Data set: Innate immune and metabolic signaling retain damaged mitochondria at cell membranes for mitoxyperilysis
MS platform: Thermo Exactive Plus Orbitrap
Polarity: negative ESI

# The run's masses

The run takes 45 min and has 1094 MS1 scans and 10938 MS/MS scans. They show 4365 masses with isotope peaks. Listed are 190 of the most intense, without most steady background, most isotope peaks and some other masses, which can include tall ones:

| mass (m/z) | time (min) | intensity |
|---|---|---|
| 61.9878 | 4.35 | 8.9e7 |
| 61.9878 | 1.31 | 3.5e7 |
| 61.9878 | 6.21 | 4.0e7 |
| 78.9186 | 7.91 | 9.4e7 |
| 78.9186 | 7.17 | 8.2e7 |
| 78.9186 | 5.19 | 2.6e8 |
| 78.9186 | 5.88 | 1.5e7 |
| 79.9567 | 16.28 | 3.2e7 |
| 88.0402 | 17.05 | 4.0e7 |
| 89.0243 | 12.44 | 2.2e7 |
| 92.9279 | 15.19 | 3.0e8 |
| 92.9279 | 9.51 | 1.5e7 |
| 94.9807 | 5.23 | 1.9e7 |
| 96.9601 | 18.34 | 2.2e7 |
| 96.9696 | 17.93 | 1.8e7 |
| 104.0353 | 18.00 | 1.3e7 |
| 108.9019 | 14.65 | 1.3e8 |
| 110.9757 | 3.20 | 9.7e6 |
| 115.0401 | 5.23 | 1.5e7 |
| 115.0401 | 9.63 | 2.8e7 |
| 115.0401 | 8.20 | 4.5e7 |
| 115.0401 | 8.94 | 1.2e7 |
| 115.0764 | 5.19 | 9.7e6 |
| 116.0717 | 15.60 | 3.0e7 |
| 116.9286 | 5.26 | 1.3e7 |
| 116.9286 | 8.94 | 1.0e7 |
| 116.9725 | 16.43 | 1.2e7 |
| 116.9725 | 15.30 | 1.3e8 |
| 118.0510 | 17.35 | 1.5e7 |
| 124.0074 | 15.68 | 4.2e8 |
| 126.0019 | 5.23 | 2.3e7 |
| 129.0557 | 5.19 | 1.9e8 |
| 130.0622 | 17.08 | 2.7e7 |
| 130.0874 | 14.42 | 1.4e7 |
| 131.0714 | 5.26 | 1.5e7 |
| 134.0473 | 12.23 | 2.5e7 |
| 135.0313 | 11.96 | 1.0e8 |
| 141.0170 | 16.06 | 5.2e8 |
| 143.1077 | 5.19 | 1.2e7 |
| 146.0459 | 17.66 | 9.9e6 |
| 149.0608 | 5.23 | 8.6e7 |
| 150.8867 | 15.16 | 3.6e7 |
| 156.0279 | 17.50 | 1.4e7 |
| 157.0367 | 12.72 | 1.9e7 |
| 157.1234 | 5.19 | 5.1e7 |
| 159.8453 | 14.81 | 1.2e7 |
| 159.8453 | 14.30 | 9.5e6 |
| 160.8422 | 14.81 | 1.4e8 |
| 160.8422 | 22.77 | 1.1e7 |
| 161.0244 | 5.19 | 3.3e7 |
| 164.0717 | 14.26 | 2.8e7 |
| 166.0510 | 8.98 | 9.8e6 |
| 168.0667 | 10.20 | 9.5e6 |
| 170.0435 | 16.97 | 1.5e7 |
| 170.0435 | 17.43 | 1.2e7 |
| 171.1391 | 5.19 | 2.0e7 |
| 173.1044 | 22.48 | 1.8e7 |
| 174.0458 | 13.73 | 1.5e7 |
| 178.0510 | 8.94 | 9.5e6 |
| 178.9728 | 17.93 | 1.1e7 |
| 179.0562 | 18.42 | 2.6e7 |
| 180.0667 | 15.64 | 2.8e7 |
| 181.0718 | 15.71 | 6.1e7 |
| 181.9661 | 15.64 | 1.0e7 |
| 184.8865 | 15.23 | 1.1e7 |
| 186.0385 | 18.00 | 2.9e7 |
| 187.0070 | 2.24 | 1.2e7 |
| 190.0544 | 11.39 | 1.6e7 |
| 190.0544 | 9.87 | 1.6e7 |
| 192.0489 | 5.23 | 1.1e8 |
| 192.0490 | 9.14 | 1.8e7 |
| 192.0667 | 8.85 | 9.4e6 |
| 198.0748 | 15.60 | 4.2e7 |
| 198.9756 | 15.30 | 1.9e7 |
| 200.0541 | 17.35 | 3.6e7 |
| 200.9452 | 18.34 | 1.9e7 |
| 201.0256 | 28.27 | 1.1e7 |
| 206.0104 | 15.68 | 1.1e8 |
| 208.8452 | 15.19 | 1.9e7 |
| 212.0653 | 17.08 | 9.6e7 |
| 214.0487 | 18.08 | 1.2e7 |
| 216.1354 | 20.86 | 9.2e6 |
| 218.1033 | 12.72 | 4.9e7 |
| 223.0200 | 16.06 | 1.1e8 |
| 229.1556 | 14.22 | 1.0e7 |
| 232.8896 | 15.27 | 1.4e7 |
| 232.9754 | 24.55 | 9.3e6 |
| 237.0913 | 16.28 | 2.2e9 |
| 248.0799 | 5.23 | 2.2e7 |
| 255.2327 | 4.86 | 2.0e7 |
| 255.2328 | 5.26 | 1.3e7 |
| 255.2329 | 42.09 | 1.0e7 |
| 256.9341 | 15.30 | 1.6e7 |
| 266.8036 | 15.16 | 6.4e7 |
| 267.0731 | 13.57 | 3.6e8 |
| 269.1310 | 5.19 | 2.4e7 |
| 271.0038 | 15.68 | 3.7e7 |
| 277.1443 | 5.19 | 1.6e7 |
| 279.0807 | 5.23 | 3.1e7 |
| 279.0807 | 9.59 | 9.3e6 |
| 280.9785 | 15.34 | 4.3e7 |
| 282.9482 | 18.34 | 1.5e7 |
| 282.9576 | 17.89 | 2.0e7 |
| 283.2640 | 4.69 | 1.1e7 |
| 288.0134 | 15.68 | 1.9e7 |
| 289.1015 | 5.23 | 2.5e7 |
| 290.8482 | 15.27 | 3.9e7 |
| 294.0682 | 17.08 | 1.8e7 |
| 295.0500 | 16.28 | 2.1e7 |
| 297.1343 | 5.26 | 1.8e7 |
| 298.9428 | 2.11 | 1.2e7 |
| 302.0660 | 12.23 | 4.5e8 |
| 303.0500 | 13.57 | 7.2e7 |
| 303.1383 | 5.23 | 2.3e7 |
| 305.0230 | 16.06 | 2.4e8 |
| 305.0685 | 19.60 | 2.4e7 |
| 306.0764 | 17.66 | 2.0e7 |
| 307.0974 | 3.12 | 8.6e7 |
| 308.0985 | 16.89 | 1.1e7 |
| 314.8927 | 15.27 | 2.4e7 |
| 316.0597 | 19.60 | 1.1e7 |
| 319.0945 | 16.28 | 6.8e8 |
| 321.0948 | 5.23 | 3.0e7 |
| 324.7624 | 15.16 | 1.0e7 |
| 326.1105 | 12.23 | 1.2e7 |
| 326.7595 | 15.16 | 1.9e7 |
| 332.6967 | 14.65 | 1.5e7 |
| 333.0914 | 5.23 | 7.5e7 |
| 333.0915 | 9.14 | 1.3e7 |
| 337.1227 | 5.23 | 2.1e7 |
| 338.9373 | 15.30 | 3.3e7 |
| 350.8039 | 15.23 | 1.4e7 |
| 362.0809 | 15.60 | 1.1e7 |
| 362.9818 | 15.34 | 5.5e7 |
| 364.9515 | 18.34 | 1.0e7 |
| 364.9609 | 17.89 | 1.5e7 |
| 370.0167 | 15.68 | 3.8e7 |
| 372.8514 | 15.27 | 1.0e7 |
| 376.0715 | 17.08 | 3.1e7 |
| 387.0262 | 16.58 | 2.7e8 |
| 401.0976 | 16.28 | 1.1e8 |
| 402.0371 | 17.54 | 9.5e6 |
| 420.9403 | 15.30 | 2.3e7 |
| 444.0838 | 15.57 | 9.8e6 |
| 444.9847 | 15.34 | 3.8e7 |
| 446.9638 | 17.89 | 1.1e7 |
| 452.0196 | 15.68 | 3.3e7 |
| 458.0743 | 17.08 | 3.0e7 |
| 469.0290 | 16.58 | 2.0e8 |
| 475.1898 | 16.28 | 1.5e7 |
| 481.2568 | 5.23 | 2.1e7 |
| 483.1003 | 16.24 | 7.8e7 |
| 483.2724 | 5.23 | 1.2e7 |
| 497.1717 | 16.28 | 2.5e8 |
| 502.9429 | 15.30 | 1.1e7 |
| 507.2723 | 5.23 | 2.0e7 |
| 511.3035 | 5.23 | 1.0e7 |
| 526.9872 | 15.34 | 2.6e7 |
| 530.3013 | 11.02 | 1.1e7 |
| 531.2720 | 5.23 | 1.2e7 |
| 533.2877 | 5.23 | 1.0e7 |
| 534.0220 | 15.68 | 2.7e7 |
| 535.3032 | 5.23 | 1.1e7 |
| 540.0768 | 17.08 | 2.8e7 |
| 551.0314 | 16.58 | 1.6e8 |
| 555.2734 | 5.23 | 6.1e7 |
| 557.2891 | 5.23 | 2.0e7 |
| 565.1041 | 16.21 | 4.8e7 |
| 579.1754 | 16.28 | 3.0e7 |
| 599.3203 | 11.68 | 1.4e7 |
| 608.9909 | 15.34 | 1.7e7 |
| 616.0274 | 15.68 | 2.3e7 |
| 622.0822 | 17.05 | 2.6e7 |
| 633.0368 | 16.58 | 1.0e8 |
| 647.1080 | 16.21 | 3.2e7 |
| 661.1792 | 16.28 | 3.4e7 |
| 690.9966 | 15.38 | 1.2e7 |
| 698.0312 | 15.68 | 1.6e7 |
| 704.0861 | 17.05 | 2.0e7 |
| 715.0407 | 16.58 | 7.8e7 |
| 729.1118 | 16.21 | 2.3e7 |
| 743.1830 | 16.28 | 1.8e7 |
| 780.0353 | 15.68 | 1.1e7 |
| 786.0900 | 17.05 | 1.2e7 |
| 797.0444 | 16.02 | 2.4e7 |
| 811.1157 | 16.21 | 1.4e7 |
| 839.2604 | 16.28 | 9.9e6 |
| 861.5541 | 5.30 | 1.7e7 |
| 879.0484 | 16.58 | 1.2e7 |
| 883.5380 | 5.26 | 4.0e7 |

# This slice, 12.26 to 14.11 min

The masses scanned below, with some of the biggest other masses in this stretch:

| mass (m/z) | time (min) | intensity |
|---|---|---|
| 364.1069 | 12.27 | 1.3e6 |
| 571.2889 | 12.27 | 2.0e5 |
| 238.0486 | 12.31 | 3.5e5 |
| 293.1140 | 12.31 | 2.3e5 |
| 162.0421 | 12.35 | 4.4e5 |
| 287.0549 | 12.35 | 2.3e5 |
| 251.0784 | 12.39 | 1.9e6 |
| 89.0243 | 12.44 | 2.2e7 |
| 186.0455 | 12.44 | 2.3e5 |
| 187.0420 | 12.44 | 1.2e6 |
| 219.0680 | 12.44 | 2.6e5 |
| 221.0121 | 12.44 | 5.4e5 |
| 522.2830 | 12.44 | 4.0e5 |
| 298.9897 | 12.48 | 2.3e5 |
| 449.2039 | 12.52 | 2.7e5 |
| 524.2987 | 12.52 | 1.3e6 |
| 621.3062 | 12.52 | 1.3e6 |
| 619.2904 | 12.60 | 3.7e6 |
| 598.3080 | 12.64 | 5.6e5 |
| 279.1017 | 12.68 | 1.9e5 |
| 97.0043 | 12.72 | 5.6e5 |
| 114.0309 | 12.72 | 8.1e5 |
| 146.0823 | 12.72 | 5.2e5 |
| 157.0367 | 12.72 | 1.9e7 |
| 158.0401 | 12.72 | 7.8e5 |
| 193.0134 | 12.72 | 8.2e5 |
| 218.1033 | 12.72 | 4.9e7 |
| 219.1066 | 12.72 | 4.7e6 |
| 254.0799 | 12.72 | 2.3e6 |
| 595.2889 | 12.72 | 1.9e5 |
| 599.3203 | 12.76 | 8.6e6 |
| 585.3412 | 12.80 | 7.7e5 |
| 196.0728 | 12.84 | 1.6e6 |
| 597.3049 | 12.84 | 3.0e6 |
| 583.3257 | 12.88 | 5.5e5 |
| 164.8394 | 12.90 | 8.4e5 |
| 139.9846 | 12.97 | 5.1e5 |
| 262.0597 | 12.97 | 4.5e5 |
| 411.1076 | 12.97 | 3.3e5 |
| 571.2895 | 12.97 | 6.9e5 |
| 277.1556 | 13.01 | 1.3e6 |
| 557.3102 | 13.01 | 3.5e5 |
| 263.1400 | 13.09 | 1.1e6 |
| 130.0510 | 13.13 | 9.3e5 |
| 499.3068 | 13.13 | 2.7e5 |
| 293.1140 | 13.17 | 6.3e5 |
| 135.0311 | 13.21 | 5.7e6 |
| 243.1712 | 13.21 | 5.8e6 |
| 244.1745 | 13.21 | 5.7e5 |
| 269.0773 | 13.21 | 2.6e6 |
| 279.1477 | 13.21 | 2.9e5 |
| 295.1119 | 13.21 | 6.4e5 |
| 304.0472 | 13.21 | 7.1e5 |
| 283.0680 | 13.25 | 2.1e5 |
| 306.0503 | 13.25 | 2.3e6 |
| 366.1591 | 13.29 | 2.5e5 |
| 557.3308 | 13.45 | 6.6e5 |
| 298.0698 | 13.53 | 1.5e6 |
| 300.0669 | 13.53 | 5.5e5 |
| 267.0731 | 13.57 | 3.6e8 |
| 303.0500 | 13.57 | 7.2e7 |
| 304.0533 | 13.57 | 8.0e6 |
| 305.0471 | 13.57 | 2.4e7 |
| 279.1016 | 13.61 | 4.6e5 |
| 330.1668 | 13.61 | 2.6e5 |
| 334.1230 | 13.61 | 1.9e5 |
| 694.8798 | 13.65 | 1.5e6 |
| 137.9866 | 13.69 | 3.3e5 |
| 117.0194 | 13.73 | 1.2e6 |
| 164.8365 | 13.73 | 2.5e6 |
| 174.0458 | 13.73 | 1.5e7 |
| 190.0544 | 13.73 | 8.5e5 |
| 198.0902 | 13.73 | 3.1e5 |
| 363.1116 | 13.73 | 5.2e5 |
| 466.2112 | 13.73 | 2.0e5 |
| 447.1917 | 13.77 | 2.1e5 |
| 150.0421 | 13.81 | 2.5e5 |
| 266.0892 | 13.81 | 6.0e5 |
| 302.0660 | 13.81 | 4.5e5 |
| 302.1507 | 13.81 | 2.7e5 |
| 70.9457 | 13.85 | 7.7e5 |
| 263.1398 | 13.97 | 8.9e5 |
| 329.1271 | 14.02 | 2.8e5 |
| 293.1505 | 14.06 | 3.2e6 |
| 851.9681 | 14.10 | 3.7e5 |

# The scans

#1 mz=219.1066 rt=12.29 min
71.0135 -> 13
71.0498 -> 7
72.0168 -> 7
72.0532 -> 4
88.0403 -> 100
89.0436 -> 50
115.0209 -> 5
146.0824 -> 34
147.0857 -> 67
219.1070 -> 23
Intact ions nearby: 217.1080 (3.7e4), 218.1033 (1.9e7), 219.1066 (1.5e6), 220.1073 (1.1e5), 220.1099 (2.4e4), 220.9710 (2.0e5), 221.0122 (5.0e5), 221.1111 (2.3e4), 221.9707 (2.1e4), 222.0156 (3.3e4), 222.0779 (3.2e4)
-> [M-H]- of C9H17NO5, probably pantothenic acid, CC(C)(CO)C(O)C(=O)NCCC(=O)O. Likely class: Organooxygen compounds. The selected precursor is its M+1 isotope peak.

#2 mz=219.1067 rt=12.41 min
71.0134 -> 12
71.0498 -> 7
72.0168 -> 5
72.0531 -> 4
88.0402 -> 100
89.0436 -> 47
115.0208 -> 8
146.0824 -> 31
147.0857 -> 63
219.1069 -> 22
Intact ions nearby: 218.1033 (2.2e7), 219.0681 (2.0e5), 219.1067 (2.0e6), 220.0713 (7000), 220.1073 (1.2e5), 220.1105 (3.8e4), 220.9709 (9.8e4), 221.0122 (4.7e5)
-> [M-H]- of C9H17NO5, probably pantothenic acid, CC(C)(CO)C(O)C(=O)NCCC(=O)O. Likely class: Organooxygen compounds. The selected precursor is its M+1 isotope peak.

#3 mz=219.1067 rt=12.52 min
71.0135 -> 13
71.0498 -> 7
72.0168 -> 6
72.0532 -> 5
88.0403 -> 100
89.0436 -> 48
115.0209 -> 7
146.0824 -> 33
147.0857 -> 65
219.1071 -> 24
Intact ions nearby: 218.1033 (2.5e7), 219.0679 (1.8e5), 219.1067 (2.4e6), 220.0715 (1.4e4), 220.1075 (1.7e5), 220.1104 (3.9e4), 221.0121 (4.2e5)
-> [M-H]- of C9H17NO5, probably pantothenic acid, CC(C)(CO)C(O)C(=O)NCCC(=O)O. Likely class: Organooxygen compounds. The selected precursor is its M+1 isotope peak.

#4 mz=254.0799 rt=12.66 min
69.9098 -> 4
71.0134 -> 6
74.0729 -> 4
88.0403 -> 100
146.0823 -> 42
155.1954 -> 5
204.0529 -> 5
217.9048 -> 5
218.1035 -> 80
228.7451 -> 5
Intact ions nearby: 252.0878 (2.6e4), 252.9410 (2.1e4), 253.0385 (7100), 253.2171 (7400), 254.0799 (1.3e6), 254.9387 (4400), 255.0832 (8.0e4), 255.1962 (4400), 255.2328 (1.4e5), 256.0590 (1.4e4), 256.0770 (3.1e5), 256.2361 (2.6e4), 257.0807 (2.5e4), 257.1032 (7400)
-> [M+Cl]- of C9H17NO5: pantothenic acid, CC(C)(CO)C(O)C(=O)NCCC(=O)O. Likely class: Organooxygen compounds.
Fragment ions:
- 71.0134 C3H3O2-
- 88.0403 C3H6NO2-
- 146.0823 C6H12NO3- (piece *NC(=O)C(O)C(C)(C)CO)
- 218.1035 C9H16NO5-
Ranked candidates for C9H17NO5 [M+Cl]-:
- pantothenic acid, CC(C)(CO)C(O)C(=O)NCCC(=O)O: 96%
- none of these: 4%

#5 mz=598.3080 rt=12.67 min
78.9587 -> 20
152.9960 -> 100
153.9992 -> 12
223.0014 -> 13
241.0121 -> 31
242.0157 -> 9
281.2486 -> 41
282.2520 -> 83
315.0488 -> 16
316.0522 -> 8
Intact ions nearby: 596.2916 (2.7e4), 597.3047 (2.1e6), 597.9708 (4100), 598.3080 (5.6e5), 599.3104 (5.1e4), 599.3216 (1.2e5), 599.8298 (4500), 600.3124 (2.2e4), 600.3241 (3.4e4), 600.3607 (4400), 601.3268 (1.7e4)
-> Lipid LPI 18:1 (C27H51O12P, [M-H]-); chains and positions are not fixed. The selected precursor is its M+1 isotope peak.

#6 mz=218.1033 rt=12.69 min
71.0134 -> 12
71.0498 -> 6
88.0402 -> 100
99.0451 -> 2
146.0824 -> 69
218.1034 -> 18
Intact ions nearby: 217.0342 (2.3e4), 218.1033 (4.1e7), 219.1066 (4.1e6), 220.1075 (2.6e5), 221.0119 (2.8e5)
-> Elutes with scan 4, and the two masses fit one molecule, C9H17NO5, as [M+Cl]- there and [M-H]- here. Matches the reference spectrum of pantothenic acid. Formula C9H17NO5, ion [M-H]-, structure CC(C)(CO)C(O)C(=O)NCCC(=O)O. Belongs to Organic oxygen compounds > Organooxygen compounds.
Fragment ions:
- 71.0134 C3H3O2-
- 71.0498 C4H7O- (piece *C(C)(C)CO)
- 88.0402 C3H6NO2-
- 99.0451 C5H7O2-
- 146.0824 C6H12NO3- (piece *NC(=O)C(O)C(C)(C)CO)
- 218.1034 C9H16NO5- precursor

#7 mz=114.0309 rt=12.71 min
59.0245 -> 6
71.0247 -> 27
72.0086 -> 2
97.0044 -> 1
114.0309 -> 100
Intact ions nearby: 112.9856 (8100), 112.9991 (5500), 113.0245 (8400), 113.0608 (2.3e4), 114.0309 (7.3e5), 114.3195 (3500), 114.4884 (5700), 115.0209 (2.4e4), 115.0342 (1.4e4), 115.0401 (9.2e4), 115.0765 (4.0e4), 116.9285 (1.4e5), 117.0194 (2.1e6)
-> Likely formula C3H5N3O2 ([M-H]-, ion C3H4N3O2-).
Fragment ions:
- 71.0247 C2H3N2O-
- 72.0086 C2H2NO2-
- 114.0309 C3H4N3O2- precursor
Ranked candidates for C3H5N3O2 [M-H]-:
- 1,3,5-triazinane-2,4-dione, O=C1NCNC(=O)N1: 11%
- 1,2,4-triazinane-3,5-dione, O=C1CNNC(=O)N1: 8%
- NC1=NC(=O)NC1O (in silico): 6%
- none of these: 75%

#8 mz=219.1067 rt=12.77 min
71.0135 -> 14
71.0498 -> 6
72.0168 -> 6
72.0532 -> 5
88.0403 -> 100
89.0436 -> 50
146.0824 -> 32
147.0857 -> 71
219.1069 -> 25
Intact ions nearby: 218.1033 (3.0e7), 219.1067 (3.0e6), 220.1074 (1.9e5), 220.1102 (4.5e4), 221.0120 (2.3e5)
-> [M-H]- of C9H17NO5, probably pantothenic acid, CC(C)(CO)C(O)C(=O)NCCC(=O)O. Likely class: Organooxygen compounds. The selected precursor is its M+1 isotope peak.

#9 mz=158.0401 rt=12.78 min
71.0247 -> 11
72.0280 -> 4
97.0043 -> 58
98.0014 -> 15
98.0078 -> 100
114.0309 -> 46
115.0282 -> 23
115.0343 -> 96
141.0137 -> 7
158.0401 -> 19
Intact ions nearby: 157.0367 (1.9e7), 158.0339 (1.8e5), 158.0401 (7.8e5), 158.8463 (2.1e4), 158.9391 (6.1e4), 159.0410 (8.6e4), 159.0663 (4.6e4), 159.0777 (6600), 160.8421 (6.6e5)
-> Composition C4H5N4O3-; not identified further. The selected precursor is its M+1 isotope peak.

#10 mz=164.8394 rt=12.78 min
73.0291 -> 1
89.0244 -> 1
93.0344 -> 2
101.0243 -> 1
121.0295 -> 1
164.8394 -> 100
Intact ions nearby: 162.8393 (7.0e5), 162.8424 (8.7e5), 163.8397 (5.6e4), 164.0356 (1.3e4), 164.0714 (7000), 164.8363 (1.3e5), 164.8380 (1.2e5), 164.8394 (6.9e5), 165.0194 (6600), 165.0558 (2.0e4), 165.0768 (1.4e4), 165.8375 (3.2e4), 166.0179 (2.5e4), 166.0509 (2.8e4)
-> No formula scored well. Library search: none.

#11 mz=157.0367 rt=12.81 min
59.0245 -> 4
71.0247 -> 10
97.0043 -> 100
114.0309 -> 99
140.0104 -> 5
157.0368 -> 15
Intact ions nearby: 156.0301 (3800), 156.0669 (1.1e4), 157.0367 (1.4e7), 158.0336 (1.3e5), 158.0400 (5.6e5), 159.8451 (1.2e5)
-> Neutral formula C4H6N4O3 ([M-H]-); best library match Allantoin, SMILES C(=N)(O)NC1N=C(O)N=C1O. Alternative with the same formula: allantonin (NC(=O)Nc1[nH]c(=O)[nH]c1O). Compound class: Azoles.
Fragment ions:
- 71.0247 C2H3N2O-
- 97.0043 C3HN2O2-
- 114.0309 C3H4N3O2-
- 140.0104 C4H2N3O3-
- 157.0368 C4H5N4O3- precursor

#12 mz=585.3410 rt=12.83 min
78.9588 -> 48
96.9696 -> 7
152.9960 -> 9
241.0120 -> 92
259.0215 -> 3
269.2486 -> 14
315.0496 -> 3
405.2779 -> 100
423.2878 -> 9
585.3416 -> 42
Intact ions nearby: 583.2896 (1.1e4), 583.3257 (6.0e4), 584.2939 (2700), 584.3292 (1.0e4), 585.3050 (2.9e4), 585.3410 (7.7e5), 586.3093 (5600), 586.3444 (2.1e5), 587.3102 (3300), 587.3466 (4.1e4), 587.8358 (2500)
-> Composition C27H54O11P-; not identified further. Likely class: Glycerophospholipids.
Fragment ions:
- 78.9588 O3P-
- 96.9696 H2O4P-
- 152.9960 C3H6O5P-
- 241.0120 C6H10O8P-
- 269.2486 C17H33O2-
- 405.2779 C21H42O5P-
- 423.2878 C21H44O6P-
- 585.3416 C27H54O11P- precursor

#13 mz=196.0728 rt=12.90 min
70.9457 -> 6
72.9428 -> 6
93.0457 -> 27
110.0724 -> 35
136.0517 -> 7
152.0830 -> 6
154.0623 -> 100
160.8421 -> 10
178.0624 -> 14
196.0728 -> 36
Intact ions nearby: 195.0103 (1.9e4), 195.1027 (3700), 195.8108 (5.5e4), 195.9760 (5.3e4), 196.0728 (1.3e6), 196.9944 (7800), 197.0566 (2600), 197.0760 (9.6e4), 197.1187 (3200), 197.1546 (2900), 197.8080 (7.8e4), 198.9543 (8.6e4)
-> Tentative: N-Acetylhistidine (C8H11N3O3, [M-H]-), CC(=O)NC(Cc1cnc[nH]1)C(=O)O, or a close isomer. Class: Organic acids and derivatives / Carboxylic acids and derivatives.
Fragment ions:
- 93.0457 C5H5N2-
- 110.0724 C5H8N3-
- 136.0517 C6H6N3O-
- 152.0830 C7H10N3O-
- 154.0623 C6H8N3O2-
- 178.0624 C8H8N3O2-
- 196.0728 C8H10N3O3- precursor

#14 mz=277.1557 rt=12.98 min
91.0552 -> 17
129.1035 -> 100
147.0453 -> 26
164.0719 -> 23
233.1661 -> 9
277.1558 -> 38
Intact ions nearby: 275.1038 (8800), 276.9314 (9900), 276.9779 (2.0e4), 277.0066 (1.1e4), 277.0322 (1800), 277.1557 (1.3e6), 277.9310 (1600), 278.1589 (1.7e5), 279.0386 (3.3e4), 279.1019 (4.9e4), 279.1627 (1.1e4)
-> Composition C15H21N2O3-; not identified further. Likely class: Carboxylic acids and derivatives.
Fragment ions:
- 91.0552 C7H7-
- 129.1035 C6H13N2O-
- 147.0453 C9H7O2-
- 164.0719 C9H10NO2-
- 233.1661 C14H21N2O-
- 277.1558 C15H21N2O3- precursor

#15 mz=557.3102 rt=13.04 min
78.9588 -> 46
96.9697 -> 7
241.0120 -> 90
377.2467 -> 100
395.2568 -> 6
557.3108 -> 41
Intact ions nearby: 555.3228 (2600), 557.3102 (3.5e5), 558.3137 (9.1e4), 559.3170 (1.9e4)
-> Level 4: C25H50O11P-.
Fragment ions:
- 78.9588 O3P-
- 96.9697 H2O4P-
- 241.0120 C6H10O8P-
- 377.2467 C19H38O5P-
- 395.2568 C19H40O6P-
- 557.3108 C25H50O11P- precursor

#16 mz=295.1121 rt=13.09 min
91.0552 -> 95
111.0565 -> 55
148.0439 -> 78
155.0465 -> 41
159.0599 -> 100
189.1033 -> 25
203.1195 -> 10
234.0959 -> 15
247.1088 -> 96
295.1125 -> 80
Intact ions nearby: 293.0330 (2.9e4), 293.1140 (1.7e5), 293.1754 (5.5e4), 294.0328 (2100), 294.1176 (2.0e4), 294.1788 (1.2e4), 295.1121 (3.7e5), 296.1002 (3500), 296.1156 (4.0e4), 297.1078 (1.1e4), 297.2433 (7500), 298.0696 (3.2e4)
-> [M-H]- of C14H20N2O3S; a weak lead is H-Phe-Met-OH, CSCCC(NC(=O)C(N)Cc1ccccc1)C(=O)O or something close to it. Likely class: Carboxylic acids and derivatives.
Fragment ions:
- 91.0552 C7H7-
- 111.0565 C5H7N2O-
- 148.0439 C5H10NO2S-
- 155.0465 C6H7N2O3-
- 159.0599 C6H11N2OS-
- 189.1033 C11H13N2O-
- 203.1195 C12H15N2O-
- 234.0959 C13H16NOS-
- 247.1088 C13H15N2O3-
- 295.1125 C14H19N2O3S- precursor

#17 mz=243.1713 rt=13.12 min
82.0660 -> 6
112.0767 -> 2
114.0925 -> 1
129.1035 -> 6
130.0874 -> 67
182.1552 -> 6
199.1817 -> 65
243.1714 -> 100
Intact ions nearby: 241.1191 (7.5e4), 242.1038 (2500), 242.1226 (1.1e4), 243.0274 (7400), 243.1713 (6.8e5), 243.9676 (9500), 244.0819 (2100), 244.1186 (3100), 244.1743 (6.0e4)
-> Likely formula C12H24N2O3 ([M-H]-, ion C12H23N2O3-). Likely class: Carboxylic acids and derivatives.
Fragment ions:
- 82.0660 C5H8N-
- 129.1035 C6H13N2O-
- 130.0874 C6H12NO2-
- 182.1552 C11H20NO-
- 199.1817 C11H23N2O-
- 243.1714 C12H23N2O3- precursor

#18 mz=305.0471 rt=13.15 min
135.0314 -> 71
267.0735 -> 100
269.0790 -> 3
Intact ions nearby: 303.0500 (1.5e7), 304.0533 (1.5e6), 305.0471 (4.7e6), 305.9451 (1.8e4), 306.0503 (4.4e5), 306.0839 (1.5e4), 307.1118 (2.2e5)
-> [M+Cl]- of C10H12N4O5, probably Inosine, O=c1nc[nH]c2c1ncn2C1OC(CO)C(O)C1O. The selected precursor is its M+2 isotope peak.

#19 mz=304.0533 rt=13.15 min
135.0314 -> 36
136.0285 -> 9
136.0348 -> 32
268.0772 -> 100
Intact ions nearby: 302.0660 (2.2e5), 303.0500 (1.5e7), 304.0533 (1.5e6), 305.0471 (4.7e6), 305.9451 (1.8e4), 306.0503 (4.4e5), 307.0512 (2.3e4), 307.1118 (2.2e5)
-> Composition C10H12ClN4O5-; not identified further. The selected precursor is its M+1 isotope peak.

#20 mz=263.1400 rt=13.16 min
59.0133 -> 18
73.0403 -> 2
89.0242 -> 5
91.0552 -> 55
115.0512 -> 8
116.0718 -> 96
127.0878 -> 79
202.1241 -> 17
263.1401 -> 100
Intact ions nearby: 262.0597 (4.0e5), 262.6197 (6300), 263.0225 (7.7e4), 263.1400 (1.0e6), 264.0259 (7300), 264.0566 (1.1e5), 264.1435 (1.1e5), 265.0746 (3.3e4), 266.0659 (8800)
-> Likely Phenylalanylvaline, CC(C)C(NC(=O)C(N)Cc1ccccc1)C(=O)O or a close isomer (C14H20N2O3, [M-H]-). Likely class: Carboxylic acids and derivatives.
Fragment ions:
- 59.0133 C2H3O2-
- 89.0242 C3H5O3-
- 91.0552 C7H7-
- 115.0512 C4H7N2O2-
- 116.0718 C5H10NO2-
- 127.0878 C6H11N2O-
- 202.1241 C13H16NO-
- 263.1401 C14H19N2O3- precursor

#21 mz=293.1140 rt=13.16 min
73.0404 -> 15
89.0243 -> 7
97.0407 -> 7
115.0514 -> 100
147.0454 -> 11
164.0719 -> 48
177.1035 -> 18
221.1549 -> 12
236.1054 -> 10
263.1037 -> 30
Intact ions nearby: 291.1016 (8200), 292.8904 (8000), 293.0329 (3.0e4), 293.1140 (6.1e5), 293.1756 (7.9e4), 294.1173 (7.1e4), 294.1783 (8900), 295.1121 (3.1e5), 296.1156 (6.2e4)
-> Likely CC(=O)NC(CO)C(=O)NC(Cc1ccccc1)C(=O)O or a close isomer (C14H18N2O5, [M-H]-). Likely class: Carboxylic acids and derivatives.
Fragment ions:
- 73.0404 C2H5N2O-
- 89.0243 C3H5O3-
- 97.0407 C4H5N2O-
- 115.0514 C4H7N2O2-
- 147.0454 C9H7O2-
- 164.0719 C9H10NO2-
- 177.1035 C10H13N2O-
- 263.1037 C13H15N2O4-

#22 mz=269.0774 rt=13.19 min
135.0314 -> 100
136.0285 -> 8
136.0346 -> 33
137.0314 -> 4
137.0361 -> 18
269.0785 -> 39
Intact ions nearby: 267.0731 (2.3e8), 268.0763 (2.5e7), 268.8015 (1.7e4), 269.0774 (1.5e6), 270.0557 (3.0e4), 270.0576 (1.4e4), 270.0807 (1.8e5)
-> Losses from the precursor: C5H8O4 to 137.0361. Small ions: 135.0314 C5H3N4O-. No formula scored well. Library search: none.

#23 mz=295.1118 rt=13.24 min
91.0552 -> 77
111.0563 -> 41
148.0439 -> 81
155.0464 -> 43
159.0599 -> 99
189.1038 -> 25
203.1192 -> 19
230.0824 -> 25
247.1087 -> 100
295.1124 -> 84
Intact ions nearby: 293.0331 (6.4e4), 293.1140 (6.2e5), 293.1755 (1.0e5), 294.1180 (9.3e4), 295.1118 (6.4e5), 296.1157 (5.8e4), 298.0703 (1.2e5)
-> [M-H]- of C14H20N2O3S; a weak lead is H-Phe-Met-OH, CSCCC(NC(=O)C(N)Cc1ccccc1)C(=O)O or something close to it. Likely class: Carboxylic acids and derivatives.
Fragment ions:
- 91.0552 C7H7-
- 111.0563 C5H7N2O-
- 148.0439 C5H10NO2S-
- 155.0464 C6H7N2O3-
- 159.0599 C6H11N2OS-
- 189.1038 C11H13N2O-
- 203.1192 C12H15N2O-
- 230.0824 C13H12NO3-
- 247.1087 C13H15N2O3-
- 295.1124 C14H19N2O3S- precursor

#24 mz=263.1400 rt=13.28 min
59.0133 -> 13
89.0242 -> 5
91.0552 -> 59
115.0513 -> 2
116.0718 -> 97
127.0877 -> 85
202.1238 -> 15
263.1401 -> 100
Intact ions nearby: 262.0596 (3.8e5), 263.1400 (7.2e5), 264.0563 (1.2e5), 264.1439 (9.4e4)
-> Likely Phenylalanylvaline, CC(C)C(NC(=O)C(N)Cc1ccccc1)C(=O)O or a close isomer (C14H20N2O3, [M-H]-). Likely class: Carboxylic acids and derivatives.
Fragment ions:
- 59.0133 C2H3O2-
- 89.0242 C3H5O3-
- 91.0552 C7H7-
- 116.0718 C5H10NO2-
- 127.0877 C6H11N2O-
- 202.1238 C13H16NO-
- 263.1401 C14H19N2O3- precursor

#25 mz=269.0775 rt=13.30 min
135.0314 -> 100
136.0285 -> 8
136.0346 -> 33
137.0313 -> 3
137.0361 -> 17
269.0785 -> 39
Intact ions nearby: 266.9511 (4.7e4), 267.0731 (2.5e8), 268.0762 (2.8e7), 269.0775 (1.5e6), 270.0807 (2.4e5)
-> Losses from the precursor: C5H8O4 to 137.0361. Small ions: 135.0314 C5H3N4O-. No formula scored well. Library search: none.

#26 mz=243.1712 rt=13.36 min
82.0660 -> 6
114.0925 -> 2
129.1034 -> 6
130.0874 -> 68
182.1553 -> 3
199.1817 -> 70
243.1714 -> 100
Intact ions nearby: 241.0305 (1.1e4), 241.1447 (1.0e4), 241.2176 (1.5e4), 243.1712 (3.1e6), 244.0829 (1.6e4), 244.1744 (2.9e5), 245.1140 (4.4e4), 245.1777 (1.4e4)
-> Likely formula C12H24N2O3 ([M-H]-, ion C12H23N2O3-). Likely class: Carboxylic acids and derivatives.
Fragment ions:
- 82.0660 C5H8N-
- 129.1034 C6H13N2O-
- 130.0874 C6H12NO2-
- 199.1817 C11H23N2O-
- 243.1714 C12H23N2O3- precursor

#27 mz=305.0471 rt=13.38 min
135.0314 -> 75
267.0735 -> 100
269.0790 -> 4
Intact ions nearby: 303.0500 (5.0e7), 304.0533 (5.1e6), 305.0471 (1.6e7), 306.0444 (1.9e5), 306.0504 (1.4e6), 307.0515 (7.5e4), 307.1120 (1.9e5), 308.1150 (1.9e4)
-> [M+Cl]- of C10H12N4O5, probably Inosine, O=c1nc[nH]c2c1ncn2C1OC(CO)C(O)C1O. The selected precursor is its M+2 isotope peak.

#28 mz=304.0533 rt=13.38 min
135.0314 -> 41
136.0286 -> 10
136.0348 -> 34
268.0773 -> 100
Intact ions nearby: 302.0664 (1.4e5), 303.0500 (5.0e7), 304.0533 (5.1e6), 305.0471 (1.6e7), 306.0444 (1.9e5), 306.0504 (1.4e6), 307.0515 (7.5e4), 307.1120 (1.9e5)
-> Composition C10H12ClN4O5-; not identified further. The selected precursor is its M+1 isotope peak.

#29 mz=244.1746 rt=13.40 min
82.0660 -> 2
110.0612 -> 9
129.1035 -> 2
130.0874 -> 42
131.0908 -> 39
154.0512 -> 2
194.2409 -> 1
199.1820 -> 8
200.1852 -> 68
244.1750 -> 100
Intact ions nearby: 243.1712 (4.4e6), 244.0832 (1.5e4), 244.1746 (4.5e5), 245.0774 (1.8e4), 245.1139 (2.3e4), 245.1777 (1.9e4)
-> Composition C12H23N2O3-; not identified further. The selected precursor is its M+1 isotope peak.

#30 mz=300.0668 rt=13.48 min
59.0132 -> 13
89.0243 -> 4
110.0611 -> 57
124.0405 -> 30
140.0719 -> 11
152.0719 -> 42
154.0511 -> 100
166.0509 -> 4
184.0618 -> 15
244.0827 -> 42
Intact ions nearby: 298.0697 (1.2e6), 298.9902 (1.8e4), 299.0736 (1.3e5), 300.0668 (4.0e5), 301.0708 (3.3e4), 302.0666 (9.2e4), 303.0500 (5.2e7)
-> Small ions: 154.0511 C7H8NO3-, 152.0719 C8H10NO2-, 140.0719 C7H10NO2-, 124.0405 C6H6NO2-, 110.0611 C6H8NO-, 59.0132 C2H3O2-. No formula scored well. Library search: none.

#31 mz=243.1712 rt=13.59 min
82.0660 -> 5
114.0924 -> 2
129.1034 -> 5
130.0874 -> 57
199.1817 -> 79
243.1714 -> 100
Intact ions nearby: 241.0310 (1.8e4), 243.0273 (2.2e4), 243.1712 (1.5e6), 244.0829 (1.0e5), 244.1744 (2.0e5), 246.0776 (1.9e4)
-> Likely formula C12H24N2O3 ([M-H]-, ion C12H23N2O3-). Likely class: Carboxylic acids and derivatives.
Fragment ions:
- 82.0660 C5H8N-
- 129.1034 C6H13N2O-
- 130.0874 C6H12NO2-
- 199.1817 C11H23N2O-
- 243.1714 C12H23N2O3- precursor

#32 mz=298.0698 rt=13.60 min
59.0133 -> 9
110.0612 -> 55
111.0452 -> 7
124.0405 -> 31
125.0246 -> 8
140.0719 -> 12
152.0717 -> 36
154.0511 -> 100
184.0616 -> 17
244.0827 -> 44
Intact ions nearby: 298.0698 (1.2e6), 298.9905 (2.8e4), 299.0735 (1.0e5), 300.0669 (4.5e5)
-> Small ions: 154.0511 C7H8NO3-, 152.0717 C8H10NO2-, 140.0719 C7H10NO2-, 125.0246 C6H5O3-, 124.0405 C6H6NO2-, 111.0452 C6H7O2-, 110.0612 C6H8NO-, 59.0133 C2H3O2-. Tentative formulas, best first: C10H17ClNO7- 0.33. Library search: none.

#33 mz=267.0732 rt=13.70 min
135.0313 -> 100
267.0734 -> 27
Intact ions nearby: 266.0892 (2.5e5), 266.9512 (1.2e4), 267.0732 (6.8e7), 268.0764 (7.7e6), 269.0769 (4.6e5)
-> [M-H]- of C10H12N4O5, probably Inosine, O=c1nc[nH]c2c1ncn2C1OC(CO)C(O)C1O. A better scan would help confirm this.
Fragment ions:
- 135.0313 C5H3N4O- (piece *n1cnc2c(=O)nc[nH]c21)
- 267.0734 C10H11N4O5- precursor
Ranked candidates for C10H12N4O5 [M-H]-:
- Inosine, O=c1nc[nH]c2c1ncn2C1OC(CO)C(O)C1O: 74%
- Allopurinol riboside, OCC1OC(n2ncc3c(O)ncnc32)C(O)C1O: 5%
- none of these: 21%

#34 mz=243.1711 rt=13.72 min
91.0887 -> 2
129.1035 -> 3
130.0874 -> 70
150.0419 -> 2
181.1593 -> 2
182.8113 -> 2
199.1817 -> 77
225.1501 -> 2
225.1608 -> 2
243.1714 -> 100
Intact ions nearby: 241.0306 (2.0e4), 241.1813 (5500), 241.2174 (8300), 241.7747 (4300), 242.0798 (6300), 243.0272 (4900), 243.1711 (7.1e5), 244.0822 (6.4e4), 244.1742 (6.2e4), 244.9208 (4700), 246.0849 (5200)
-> Likely formula C12H24N2O3 ([M-H]-, ion C12H23N2O3-). Likely class: Carboxylic acids and derivatives.
Fragment ions:
- 130.0874 C6H12NO2-
- 199.1817 C11H23N2O-
- 243.1714 C12H23N2O3- precursor

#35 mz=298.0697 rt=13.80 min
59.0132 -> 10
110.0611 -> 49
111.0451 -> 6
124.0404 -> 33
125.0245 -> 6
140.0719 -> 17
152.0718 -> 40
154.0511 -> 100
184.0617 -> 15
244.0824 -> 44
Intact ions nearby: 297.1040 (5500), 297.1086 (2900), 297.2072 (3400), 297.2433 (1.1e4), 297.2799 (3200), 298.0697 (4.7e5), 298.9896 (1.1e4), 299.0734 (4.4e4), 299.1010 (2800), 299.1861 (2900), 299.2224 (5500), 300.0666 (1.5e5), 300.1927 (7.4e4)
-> Small ions: 154.0511 C7H8NO3-, 152.0718 C8H10NO2-, 140.0719 C7H10NO2-, 125.0245 C6H5O3-, 124.0404 C6H6NO2-, 111.0451 C6H7O2-, 110.0611 C6H8NO-. Tentative formulas, best first: C10H17ClNO7- 0.24. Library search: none.

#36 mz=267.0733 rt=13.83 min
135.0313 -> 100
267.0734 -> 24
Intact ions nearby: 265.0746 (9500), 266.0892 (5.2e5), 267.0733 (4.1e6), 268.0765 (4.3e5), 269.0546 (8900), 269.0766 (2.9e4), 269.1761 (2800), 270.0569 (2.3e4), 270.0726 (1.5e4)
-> [M-H]- of C10H12N4O5, probably Inosine, O=c1nc[nH]c2c1ncn2C1OC(CO)C(O)C1O.
Fragment ions:
- 135.0313 C5H3N4O- (piece *n1cnc2c(=O)nc[nH]c21)
- 267.0734 C10H11N4O5- precursor
Ranked candidates for C10H12N4O5 [M-H]-:
- Inosine, O=c1nc[nH]c2c1ncn2C1OC(CO)C(O)C1O: 80%
- Allopurinol riboside, OCC1OC(n2ncc3c(O)ncnc32)C(O)C1O: 5%
- none of these: 15%

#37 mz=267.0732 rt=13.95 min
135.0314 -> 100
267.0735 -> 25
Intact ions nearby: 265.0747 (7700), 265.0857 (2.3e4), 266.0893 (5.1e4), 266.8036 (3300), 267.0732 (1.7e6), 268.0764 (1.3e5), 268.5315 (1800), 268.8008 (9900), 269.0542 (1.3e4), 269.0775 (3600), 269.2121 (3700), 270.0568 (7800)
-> [M-H]- of C10H12N4O5; best candidate, uncertain: Inosine, O=c1nc[nH]c2c1ncn2C1OC(CO)C(O)C1O. A better scan would help confirm this.
Fragment ions:
- 135.0314 C5H3N4O-
- 267.0735 C10H11N4O5- precursor
Ranked candidates for C10H12N4O5 [M-H]-:
- Inosine, O=c1nc[nH]c2c1ncn2C1OC(CO)C(O)C1O: 69%
- Allopurinol riboside, OCC1OC(n2ncc3c(O)ncnc32)C(O)C1O: 7%
- 2-(hydroxymethyl)-5-(2-hydroxypurin-9-yl)oxolane-3,4-diol, O=c1nc2c(c[nH]1)ncn2C1OC(CO)C(O)C1O: 3%
- none of these: 21%

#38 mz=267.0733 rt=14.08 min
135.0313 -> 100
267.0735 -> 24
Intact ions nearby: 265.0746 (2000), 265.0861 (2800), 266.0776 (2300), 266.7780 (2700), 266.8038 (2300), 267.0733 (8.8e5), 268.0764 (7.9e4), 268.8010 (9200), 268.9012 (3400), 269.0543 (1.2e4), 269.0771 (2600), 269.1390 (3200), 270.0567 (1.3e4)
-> [M-H]- of C10H12N4O5; best candidate, uncertain: Inosine, O=c1nc[nH]c2c1ncn2C1OC(CO)C(O)C1O. A better scan would help confirm this.
Fragment ions:
- 135.0313 C5H3N4O-
- 267.0735 C10H11N4O5- precursor
Ranked candidates for C10H12N4O5 [M-H]-:
- Inosine, O=c1nc[nH]c2c1ncn2C1OC(CO)C(O)C1O: 69%
- Allopurinol riboside, OCC1OC(n2ncc3c(O)ncnc32)C(O)C1O: 7%
- 2-(hydroxymethyl)-5-(2-hydroxypurin-9-yl)oxolane-3,4-diol, O=c1nc2c(c[nH]1)ncn2C1OC(CO)C(O)C1O: 3%
- none of these: 21%

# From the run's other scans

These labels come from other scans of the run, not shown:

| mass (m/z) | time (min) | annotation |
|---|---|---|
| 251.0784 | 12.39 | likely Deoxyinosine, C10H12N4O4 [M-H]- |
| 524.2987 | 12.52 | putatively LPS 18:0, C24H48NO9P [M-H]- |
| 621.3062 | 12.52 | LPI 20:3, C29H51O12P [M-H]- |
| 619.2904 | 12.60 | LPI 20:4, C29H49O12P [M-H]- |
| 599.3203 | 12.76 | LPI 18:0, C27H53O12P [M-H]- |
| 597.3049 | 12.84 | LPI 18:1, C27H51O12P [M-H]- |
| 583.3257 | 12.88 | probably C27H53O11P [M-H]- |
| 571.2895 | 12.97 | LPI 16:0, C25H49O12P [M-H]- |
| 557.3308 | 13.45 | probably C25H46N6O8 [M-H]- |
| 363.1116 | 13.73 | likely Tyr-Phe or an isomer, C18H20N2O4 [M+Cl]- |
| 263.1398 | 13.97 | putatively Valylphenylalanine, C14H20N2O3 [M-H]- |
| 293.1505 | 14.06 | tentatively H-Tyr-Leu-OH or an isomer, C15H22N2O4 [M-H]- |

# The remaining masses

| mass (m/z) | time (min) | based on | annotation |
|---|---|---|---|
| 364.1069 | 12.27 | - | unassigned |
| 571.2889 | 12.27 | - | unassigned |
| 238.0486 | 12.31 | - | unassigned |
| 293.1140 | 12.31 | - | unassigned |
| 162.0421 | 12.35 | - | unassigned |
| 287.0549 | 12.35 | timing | probably [M+Cl]- of the molecule that gives 251.0784 (likely Deoxyinosine) |
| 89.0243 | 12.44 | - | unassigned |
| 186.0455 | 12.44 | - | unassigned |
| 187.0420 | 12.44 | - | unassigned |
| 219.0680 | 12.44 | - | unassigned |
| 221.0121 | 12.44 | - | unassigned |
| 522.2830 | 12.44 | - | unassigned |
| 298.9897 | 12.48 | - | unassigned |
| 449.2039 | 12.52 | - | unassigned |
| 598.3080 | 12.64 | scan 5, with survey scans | probably an isotope peak of 597.3046 |
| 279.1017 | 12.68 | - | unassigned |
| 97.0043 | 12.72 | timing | probably an in-source fragment of the molecule that gives 157.0367 (putatively Allantoin or an isomer) |
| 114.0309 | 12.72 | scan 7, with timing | C3H4N3O2-, probably an in-source fragment of the molecule that gives 157.0367 (putatively Allantoin or an isomer) |
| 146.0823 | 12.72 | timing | probably an in-source fragment of the molecule that gives 218.1033 (putatively pantothenic acid) |
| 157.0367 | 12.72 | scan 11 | putatively Allantoin or an isomer, C4H6N4O3 [M-H]- |
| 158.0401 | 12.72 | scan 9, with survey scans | probably an isotope peak of 157.0367 |
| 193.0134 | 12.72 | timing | probably [M+Cl]- of the molecule that gives 157.0367 (putatively Allantoin or an isomer) |
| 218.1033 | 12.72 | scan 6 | putatively pantothenic acid, C9H17NO5 [M-H]- |
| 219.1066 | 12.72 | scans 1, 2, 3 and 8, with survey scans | probably an isotope peak of 218.1033 |
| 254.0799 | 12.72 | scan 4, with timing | probably [M+Cl]- of the molecule that gives 218.1033 (putatively pantothenic acid) |
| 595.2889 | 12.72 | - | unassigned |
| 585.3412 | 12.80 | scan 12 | C27H54O11P- |
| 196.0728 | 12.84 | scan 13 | tentatively N-Acetylhistidine or an isomer, C8H11N3O3 [M-H]- |
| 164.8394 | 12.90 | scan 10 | unassigned |
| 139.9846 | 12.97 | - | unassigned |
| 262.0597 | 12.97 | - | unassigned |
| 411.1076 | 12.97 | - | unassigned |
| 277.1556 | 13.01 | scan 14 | C15H21N2O3- |
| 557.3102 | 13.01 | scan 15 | C25H50O11P- |
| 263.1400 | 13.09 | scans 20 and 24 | likely Phenylalanylvaline or an isomer, C14H20N2O3 [M-H]- |
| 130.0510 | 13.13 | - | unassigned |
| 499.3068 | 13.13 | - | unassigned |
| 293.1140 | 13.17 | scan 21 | likely CC(=O)NC(CO)C(=O)NC(Cc1ccccc1)C(=O)O or an isomer, C14H18N2O5 [M-H]- |
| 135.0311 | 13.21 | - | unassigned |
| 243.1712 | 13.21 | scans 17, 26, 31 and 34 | probably C12H24N2O3 [M-H]- |
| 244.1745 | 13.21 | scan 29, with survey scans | probably an isotope peak of 243.1712 |
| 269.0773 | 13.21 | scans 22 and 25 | unassigned |
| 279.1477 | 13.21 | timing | probably [M+Cl]- of the molecule that gives 243.1712 (C12H24N2O3) |
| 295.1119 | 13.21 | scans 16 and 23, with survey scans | probably an isotope peak of 293.1140, and not the ion that its scan alone suggests |
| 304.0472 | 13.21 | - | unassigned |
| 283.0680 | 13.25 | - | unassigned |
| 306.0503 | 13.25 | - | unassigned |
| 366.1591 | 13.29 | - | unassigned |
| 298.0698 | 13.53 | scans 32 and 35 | unassigned |
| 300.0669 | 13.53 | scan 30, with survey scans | probably an isotope peak of 298.0698 |
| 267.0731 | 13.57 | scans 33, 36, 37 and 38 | likely Inosine, C10H12N4O5 [M-H]- |
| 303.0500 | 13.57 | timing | probably [M+Cl]- of the molecule that gives 267.0731 (likely Inosine) |
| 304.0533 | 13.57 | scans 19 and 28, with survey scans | probably an isotope peak of 303.0500 |
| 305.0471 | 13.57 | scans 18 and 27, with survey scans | probably an isotope peak of 303.0500 |
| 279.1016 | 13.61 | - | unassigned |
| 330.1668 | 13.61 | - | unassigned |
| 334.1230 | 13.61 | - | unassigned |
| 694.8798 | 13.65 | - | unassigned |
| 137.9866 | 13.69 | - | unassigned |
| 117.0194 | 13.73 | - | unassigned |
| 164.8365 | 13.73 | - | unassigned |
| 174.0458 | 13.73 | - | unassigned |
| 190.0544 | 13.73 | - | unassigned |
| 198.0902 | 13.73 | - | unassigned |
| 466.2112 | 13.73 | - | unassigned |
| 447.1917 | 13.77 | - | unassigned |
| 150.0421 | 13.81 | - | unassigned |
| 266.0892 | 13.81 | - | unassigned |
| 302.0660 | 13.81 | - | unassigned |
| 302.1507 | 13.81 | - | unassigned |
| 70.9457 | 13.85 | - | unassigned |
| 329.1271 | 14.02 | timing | probably [M+Cl]- of the molecule that gives 293.1505 (tentatively H-Tyr-Leu-OH or an isomer) |
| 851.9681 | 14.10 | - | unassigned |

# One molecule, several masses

- At 12.39 min, 2 masses probably come from one molecule, likely Deoxyinosine (C10H12N4O4): 251.0784 [M-H]- and 287.0549 [M+Cl]-.
- At 12.72 min, 3 masses probably come from one molecule, putatively pantothenic acid (C9H17NO5): 218.1033 [M-H]-, 254.0799 [M+Cl]- and 146.0823 fragment.
- At 12.72 min, 4 masses probably come from one molecule, putatively Allantoin or an isomer (C4H6N4O3): 157.0367 [M-H]-, 193.0134 [M+Cl]-, 97.0043 fragment and 114.0309 fragment.
- At 13.21 min, 2 masses probably come from one molecule, C12H24N2O3: 243.1712 [M-H]- and 279.1477 [M+Cl]-.
- At 13.57 min, 2 masses probably come from one molecule, likely Inosine (C10H12N4O5): 267.0731 [M-H]- and 303.0500 [M+Cl]-.
- At 14.06 min, 2 masses probably come from one molecule, tentatively H-Tyr-Leu-OH or an isomer (C15H22N2O4): 293.1505 [M-H]- and 329.1271 [M+Cl]-.